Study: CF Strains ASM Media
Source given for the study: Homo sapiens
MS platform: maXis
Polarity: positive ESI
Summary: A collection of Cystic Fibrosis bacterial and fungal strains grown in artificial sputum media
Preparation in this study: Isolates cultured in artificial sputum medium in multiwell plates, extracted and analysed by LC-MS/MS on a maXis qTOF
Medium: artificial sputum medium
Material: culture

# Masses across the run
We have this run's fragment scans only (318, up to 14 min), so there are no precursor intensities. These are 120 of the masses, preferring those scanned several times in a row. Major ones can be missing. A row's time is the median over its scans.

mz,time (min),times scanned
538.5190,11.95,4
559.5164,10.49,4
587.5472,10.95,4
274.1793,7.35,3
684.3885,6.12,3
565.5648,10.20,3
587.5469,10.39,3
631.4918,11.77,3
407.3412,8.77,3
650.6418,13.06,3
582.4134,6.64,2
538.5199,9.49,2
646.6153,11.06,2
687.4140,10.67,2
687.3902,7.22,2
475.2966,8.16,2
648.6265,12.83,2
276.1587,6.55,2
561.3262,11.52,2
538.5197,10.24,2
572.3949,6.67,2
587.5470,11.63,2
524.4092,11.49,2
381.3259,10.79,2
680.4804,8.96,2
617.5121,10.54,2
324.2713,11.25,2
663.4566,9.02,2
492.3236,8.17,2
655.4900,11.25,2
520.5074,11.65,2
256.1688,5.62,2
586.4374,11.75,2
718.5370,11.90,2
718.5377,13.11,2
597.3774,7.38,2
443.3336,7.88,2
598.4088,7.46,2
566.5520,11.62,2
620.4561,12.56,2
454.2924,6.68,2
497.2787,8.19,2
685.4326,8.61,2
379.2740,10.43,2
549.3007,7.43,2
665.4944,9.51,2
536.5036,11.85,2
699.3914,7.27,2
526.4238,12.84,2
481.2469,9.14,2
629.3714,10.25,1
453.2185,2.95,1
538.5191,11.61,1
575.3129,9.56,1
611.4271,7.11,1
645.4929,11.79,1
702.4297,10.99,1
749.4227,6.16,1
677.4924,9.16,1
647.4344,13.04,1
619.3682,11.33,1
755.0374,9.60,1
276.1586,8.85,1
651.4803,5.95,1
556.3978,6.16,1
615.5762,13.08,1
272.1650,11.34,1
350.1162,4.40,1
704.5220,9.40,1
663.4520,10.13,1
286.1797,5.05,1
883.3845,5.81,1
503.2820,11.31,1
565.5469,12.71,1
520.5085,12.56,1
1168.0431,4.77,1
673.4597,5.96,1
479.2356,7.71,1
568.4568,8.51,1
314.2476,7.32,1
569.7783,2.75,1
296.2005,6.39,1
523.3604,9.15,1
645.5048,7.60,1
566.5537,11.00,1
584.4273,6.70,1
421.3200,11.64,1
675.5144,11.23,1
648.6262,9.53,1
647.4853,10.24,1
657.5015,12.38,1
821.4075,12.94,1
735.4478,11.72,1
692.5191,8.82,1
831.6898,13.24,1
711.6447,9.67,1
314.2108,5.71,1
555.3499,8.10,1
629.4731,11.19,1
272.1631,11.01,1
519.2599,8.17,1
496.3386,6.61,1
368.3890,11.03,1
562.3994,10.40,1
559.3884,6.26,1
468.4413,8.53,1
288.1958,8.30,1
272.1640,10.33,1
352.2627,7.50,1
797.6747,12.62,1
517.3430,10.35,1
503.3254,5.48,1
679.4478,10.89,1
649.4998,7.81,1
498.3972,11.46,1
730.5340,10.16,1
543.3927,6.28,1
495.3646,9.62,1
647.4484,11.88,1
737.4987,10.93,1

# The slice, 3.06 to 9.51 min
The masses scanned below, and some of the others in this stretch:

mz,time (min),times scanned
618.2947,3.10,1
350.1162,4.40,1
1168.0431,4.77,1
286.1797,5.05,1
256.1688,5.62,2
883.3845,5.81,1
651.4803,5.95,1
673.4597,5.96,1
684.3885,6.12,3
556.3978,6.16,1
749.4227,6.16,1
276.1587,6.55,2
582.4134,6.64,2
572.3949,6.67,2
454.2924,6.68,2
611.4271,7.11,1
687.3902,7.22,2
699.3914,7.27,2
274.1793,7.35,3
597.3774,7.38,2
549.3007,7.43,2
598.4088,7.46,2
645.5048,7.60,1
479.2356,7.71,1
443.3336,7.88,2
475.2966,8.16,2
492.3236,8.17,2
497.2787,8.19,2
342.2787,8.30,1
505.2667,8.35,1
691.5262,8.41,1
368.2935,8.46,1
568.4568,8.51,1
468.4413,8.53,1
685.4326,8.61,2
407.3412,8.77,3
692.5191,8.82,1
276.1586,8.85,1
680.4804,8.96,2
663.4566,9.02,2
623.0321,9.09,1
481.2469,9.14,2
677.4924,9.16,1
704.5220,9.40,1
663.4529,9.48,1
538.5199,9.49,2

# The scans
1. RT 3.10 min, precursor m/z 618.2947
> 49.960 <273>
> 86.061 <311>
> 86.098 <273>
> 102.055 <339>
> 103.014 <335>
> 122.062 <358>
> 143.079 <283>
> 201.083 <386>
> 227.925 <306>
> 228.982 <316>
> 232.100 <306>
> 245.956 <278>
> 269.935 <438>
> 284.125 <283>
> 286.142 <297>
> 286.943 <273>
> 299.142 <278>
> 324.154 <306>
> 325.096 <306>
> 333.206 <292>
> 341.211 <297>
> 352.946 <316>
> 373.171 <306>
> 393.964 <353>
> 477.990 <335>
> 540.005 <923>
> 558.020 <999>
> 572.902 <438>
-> By mass alone: 102.055 C4H8NO2+, 86.061 C4H8NO+.

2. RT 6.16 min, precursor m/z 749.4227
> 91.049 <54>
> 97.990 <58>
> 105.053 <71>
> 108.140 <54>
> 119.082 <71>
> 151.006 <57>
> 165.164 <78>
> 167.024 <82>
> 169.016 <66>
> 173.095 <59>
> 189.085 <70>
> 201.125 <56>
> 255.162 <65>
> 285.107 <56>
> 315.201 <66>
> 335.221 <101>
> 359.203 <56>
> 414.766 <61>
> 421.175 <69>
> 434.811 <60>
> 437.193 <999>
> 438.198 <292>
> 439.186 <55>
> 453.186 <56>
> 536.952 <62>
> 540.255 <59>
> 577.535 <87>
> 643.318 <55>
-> By mass alone: 165.164 C12H21+.

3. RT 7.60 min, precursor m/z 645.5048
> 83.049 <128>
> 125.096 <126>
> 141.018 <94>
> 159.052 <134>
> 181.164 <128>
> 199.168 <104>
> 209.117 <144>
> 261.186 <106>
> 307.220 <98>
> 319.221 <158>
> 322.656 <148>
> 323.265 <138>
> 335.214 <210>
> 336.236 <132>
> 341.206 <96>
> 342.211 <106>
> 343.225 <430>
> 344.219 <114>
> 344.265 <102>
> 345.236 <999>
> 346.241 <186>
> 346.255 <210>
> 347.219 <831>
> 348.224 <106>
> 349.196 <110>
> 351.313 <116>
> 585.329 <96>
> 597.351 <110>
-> Formula candidates: C35H69N2O8+, score 0.15.

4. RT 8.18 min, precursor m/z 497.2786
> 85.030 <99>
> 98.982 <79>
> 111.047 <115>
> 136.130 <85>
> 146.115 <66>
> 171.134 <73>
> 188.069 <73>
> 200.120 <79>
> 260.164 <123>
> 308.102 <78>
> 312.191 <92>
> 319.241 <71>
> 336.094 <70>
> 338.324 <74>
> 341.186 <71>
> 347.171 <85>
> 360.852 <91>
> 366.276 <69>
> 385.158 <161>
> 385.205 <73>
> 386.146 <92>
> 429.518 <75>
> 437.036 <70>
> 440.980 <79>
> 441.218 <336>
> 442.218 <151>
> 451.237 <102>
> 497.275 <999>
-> Ion formula probably C28H43NaO4P+. This ion alone may not settle the call.

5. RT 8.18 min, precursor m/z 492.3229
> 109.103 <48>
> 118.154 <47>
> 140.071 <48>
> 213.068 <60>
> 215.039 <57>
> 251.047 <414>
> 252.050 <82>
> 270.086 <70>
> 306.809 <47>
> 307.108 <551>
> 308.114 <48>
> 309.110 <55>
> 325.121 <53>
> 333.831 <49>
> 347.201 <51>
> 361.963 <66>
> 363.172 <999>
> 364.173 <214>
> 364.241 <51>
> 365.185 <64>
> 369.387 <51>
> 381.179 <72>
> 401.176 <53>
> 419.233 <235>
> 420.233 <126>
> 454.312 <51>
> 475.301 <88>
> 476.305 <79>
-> Tentatively bis(2,4-ditert-butylphenyl) hydrogen phosphate, CC(C)(C)c1ccc(OP(=O)(O)Oc2ccc(C(C)(C)C)cc2C(C)(C)C)c(C(C)(C)C)c1 (C28H43O4P, [M+NH4]+). Confidence 0.59. Likely class: Organic phosphoric acids and derivatives.
Possible structures for C28H43O4P [M+NH4]+ (probability): bis(2,4-ditert-butylphenyl) hydrogen phosphate, CC(C)(C)c1ccc(OP(=O)(O)Oc2ccc(C(C)(C)C)cc2C(C)(C)C)c(C(C)(C)C)c1 (0.59); bis(2,6-ditert-butylphenyl) hydrogen phosphate, CC(C)(C)c1cccc(C(C)(C)C)c1OP(=O)(O)Oc1c(C(C)(C)C)cccc1C(C)(C)C (0.04); bis(3,5-ditert-butylphenyl) hydrogen phosphate, CC(C)(C)c1cc(OP(=O)(O)Oc2cc(C(C)(C)C)cc(C(C)(C)C)c2)cc(C(C)(C)C)c1 (0.03); other (0.34)
Peaks: m/z 475.301 C28H44O4P+ (NH3 lost); m/z 420.233 C23H35NO4P+ (C5H12 lost); m/z 419.233 C24H36O4P+ (C4H11N lost); m/z 365.185 C20H30O4P+; m/z 363.172 C20H28O4P+; m/z 307.108 C16H20O4P+; m/z 251.047 C12H12O4P+; m/z 213.068 C10H14O3P+

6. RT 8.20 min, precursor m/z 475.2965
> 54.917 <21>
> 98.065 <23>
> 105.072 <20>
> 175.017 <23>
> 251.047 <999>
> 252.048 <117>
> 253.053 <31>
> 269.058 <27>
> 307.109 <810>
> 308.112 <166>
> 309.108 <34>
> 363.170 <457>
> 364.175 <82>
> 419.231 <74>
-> Comes out with scan 5, and the two masses fit one molecule, C28H43O4P, as [M+NH4]+ there and [M+H]+ here. So this ion is probably C28H44O4P+.
Peaks: m/z 363.170 C20H28O4P+; m/z 307.109 C16H20O4P+; m/z 251.047 C12H12O4P+

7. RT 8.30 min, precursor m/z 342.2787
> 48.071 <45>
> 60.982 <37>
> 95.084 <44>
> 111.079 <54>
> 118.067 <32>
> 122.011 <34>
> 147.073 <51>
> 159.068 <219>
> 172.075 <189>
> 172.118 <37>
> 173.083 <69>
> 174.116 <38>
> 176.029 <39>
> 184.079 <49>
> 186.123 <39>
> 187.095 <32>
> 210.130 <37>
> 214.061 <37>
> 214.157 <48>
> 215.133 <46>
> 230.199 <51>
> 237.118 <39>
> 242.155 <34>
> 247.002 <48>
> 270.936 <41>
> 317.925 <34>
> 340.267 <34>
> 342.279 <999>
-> Unknown.

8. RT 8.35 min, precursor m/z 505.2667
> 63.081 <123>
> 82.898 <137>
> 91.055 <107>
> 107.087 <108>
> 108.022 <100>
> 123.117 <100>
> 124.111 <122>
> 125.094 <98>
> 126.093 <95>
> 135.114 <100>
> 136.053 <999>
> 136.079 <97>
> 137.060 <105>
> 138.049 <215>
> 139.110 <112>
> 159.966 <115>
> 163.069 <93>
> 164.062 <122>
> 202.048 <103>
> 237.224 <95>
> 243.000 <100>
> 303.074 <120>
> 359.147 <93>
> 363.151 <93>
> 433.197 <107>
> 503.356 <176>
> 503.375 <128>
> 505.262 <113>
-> By mass alone: 126.093 C7H12NO+, 123.117 C9H15+, 107.087 C8H11+, 91.055 C7H7+.

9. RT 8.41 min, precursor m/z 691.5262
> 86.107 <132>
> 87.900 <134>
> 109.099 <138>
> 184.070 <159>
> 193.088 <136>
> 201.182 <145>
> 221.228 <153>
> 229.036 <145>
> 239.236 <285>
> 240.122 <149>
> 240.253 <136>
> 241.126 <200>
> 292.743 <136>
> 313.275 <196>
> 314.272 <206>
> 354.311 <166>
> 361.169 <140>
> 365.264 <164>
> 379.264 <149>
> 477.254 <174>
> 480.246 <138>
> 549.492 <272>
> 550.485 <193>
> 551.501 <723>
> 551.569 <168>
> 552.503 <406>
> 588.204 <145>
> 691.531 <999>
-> Ion formula probably C38H76O8P+.

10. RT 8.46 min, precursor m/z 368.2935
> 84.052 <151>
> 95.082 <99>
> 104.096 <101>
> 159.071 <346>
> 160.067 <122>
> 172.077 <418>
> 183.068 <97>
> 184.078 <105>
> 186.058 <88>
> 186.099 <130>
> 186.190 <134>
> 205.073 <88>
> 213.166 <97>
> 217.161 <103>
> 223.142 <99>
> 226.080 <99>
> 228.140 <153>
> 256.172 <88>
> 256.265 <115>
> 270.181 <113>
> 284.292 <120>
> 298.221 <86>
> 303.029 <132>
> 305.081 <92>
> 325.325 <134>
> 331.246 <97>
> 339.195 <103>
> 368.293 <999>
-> Ion formula probably C25H38NO+. A better scan would help confirm this.

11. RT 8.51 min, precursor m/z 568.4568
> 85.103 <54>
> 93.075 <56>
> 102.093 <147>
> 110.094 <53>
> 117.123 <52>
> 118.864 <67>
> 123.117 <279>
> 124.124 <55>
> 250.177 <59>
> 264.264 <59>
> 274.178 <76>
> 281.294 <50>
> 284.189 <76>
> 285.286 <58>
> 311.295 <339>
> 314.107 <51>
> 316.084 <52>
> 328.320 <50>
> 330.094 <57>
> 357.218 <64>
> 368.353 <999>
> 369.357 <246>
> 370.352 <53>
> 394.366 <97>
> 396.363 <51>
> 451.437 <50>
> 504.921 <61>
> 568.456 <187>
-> Ion formula probably C33H62NO6+. A better scan would help confirm this. Confidence 0.76.
Peaks: m/z 568.456 precursor; m/z 394.366 C25H48NO2+; m/z 368.353 C23H46NO2+; m/z 328.320 C20H42NO2+; m/z 311.295 C20H39O2+; m/z 274.178 C17H24NO2+; m/z 123.117 C9H15+; m/z 102.093 C5H12NO+

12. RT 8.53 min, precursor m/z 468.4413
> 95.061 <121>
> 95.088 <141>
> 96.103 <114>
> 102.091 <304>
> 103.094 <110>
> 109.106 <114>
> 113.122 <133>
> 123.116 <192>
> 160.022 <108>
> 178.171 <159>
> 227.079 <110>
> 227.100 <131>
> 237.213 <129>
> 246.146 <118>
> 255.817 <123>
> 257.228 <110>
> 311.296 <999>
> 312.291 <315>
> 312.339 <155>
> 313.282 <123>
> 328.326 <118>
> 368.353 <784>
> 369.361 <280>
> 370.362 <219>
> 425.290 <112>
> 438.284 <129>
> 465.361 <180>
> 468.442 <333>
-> Ion formula probably C29H58NO3+. Confidence 0.90.
Possible structures for C29H57NO3 [M+H]+ (probability): CCCCCCCCCCCCCCCCCC(=O)OCCN1C(C)(C)CC(O)CC1(C)C (0.10); other (0.90)
Peaks: m/z 468.442 precursor; m/z 368.353 C23H46NO2+; m/z 312.291 C19H38NO2+; m/z 311.296 C20H39O2+; m/z 257.228 C19H29+; m/z 123.116 C9H15+; m/z 102.091 C5H12NO+

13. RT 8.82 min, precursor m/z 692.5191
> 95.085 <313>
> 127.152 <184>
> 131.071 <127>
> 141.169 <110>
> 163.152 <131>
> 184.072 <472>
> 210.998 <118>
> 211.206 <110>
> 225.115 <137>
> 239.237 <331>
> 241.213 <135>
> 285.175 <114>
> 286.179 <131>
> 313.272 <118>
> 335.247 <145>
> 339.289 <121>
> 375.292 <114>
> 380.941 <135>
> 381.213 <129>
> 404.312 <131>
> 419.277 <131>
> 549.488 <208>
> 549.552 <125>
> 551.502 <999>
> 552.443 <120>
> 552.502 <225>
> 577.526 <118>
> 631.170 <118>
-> Ion formula probably C37H75NO8P+. Confidence 0.52.
Peaks: m/z 551.502 C35H67O4+; m/z 549.488 C35H65O4+; m/z 339.289 C21H39O3+; m/z 313.272 C19H37O3+; m/z 239.237 C16H31O+; m/z 211.206 C14H27O+; m/z 184.072 C5H15NO4P+; m/z 131.071 C6H11O3+; m/z 95.085 C7H11+

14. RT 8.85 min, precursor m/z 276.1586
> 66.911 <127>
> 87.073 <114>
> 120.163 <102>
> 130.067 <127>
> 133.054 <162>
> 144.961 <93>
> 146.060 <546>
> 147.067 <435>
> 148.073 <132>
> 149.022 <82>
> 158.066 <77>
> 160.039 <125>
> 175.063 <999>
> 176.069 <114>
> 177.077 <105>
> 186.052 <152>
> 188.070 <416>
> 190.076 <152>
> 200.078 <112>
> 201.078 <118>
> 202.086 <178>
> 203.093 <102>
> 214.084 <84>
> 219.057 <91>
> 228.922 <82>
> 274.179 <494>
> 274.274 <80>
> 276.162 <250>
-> C16H22NO3+; most likely C16H21NO3 as [M+H]+. No structure assigned. Confidence 0.88.
Possible structures for C16H21NO3 [M+H]+ (probability): 3-hydroxy-2-(7-hydroxyheptyl)-1H-quinolin-4-one, OCCCCCCCc1nc2ccccc2c(O)c1O (in silico) (0.11); other (0.89)
Peaks: m/z 276.162 precursor; m/z 202.086 C12H12NO2+ (C4H10O lost); m/z 188.070 C11H10NO2+ (C5H12O lost); m/z 176.069 C10H10NO2+; m/z 160.039 C9H6NO2+; m/z 149.022 C8H5O3+; m/z 146.060 C9H8NO+

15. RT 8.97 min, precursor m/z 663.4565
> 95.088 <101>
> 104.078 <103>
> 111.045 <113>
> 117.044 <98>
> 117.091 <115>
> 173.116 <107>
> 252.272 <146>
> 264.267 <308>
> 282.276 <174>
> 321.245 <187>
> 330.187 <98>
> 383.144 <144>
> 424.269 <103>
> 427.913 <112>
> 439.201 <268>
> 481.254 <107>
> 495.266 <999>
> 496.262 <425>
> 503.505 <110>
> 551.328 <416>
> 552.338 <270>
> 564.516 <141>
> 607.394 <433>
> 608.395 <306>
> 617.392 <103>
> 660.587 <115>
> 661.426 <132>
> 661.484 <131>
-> C42H64O4P+; most likely C42H63O4P as [M+H]+. No structure assigned. Confidence 0.77. Likely class: Organic phosphoric acids and derivatives.
Possible structures for C42H63O4P [M+H]+ (probability): Tris(2,4-di-tert-butylphenyl)phosphate, CC(C)(C)c1ccc(OP(=O)(Oc2ccc(C(C)(C)C)cc2C(C)(C)C)Oc2ccc(C(C)(C)C)cc2C(C)(C)C)c(C(C)(C)C)c1 (0.21); tris(2,6-ditert-butylphenyl) phosphate, CC(C)(C)c1cccc(C(C)(C)C)c1OP(=O)(Oc1c(C(C)(C)C)cccc1C(C)(C)C)Oc1c(C(C)(C)C)cccc1C(C)(C)C (0.04); other (0.75)
Peaks: m/z 607.394 C38H56O4P+ (C4H8 lost); m/z 551.328 C34H48O4P+; m/z 495.266 C30H40O4P+; m/z 481.254 C29H38O4P+; m/z 439.201 C26H32O4P+; m/z 383.144 C22H24O4P+

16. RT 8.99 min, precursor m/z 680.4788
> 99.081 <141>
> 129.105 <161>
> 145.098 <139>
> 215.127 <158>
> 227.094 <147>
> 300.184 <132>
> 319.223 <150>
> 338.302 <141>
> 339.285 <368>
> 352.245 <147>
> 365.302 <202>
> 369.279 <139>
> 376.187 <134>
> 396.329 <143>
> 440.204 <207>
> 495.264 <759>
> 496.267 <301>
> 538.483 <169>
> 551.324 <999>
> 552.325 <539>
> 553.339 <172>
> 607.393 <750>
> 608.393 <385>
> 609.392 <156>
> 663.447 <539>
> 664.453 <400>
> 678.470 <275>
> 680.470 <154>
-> Elutes with scan 15, and together they fit one molecule, C42H63O4P, as [M+H]+ there and [M+NH4]+ here. That would make the ion C42H67NO4P+.

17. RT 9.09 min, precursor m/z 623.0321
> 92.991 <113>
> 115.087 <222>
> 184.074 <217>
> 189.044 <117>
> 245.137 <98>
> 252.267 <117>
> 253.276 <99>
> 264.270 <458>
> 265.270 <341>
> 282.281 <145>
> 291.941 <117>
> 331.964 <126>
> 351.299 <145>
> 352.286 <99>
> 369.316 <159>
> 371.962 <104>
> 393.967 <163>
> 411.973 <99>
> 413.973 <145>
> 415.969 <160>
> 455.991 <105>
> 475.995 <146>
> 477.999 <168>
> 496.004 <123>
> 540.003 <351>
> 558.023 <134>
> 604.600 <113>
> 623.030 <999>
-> By mass alone: 115.087 C5H11N2O+.

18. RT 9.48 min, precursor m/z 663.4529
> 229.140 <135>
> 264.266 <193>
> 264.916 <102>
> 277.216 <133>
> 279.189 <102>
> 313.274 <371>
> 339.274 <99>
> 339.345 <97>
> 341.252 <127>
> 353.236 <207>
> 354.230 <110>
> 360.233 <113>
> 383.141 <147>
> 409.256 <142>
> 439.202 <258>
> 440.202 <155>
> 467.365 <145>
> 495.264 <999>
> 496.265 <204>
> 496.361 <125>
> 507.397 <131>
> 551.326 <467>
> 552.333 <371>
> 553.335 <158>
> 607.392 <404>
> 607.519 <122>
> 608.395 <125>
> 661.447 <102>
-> C42H64O4P+; most likely C42H63O4P as [M+H]+. No structure assigned. Confidence 0.80. Likely class: Organic phosphoric acids and derivatives.
Possible structures for C42H63O4P [M+H]+ (probability): Tris(2,4-di-tert-butylphenyl)phosphate, CC(C)(C)c1ccc(OP(=O)(Oc2ccc(C(C)(C)C)cc2C(C)(C)C)Oc2ccc(C(C)(C)C)cc2C(C)(C)C)c(C(C)(C)C)c1 (0.21); tris(2,6-ditert-butylphenyl) phosphate, CC(C)(C)c1cccc(C(C)(C)C)c1OP(=O)(Oc1c(C(C)(C)C)cccc1C(C)(C)C)Oc1c(C(C)(C)C)cccc1C(C)(C)C (0.06); other (0.73)
Peaks: m/z 607.392 C38H56O4P+ (C4H8 lost); m/z 551.326 C34H48O4P+; m/z 495.264 C30H40O4P+; m/z 439.202 C26H32O4P+; m/z 383.141 C22H24O4P+

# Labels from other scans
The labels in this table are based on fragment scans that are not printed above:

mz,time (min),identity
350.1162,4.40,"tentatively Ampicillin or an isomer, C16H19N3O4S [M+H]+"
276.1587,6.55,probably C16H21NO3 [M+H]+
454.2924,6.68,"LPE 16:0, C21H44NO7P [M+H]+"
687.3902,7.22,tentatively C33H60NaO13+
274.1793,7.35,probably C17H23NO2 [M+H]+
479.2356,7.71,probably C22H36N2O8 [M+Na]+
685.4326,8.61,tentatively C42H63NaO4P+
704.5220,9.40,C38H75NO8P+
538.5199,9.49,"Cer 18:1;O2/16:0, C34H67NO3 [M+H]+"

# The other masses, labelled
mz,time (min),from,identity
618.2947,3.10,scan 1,unlabelled
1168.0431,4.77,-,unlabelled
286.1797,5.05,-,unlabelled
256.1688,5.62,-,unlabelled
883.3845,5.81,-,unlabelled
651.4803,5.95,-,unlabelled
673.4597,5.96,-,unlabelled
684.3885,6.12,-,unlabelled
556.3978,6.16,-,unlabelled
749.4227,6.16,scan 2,unlabelled
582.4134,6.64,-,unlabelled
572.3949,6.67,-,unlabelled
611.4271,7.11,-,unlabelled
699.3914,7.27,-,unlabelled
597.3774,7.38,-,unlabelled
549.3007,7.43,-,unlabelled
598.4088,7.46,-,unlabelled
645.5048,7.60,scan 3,unlabelled
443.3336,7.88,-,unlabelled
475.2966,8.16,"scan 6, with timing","probably [M+H]+ of the molecule that gives 492.3236 (C28H43O4P), usually a lab contaminant"
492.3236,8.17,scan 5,"tentatively bis(2,4-ditert-butylphenyl) hydrogen phosphate, C28H43O4P [M+NH4]+, usually a lab contaminant"
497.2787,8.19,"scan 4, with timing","probably [M+Na]+ of the molecule that gives 492.3236 (C28H43O4P), usually a lab contaminant"
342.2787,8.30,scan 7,unlabelled
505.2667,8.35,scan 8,unlabelled
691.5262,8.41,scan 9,tentatively C38H76O8P+
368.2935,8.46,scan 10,tentatively C25H38NO+
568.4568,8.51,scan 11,tentatively C33H62NO6+
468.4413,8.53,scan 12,tentatively C29H58NO3+
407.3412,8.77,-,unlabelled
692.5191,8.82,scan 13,tentatively C37H75NO8P+
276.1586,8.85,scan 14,probably C16H21NO3 [M+H]+
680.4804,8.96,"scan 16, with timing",probably [M+NH4]+ of the molecule that gives 663.4566 (C42H63O4P)
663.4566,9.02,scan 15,probably C42H63O4P [M+H]+
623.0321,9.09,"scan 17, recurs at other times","unlabelled (perhaps background, or a peak's tail)"
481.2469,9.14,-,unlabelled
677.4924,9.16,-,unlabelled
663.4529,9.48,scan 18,probably C42H63O4P [M+H]+

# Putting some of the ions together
- At 8.17 min, 3 masses probably come from one molecule, tentatively bis(2,4-ditert-butylphenyl) hydrogen phosphate (C28H43O4P), usually a lab contaminant: 492.3236 [M+NH4]+, 475.2966 [M+H]+ and 497.2787 [M+Na]+.
- At 9.02 min, 2 masses probably come from one molecule, C42H63O4P: 663.4566 [M+H]+ and 680.4804 [M+NH4]+.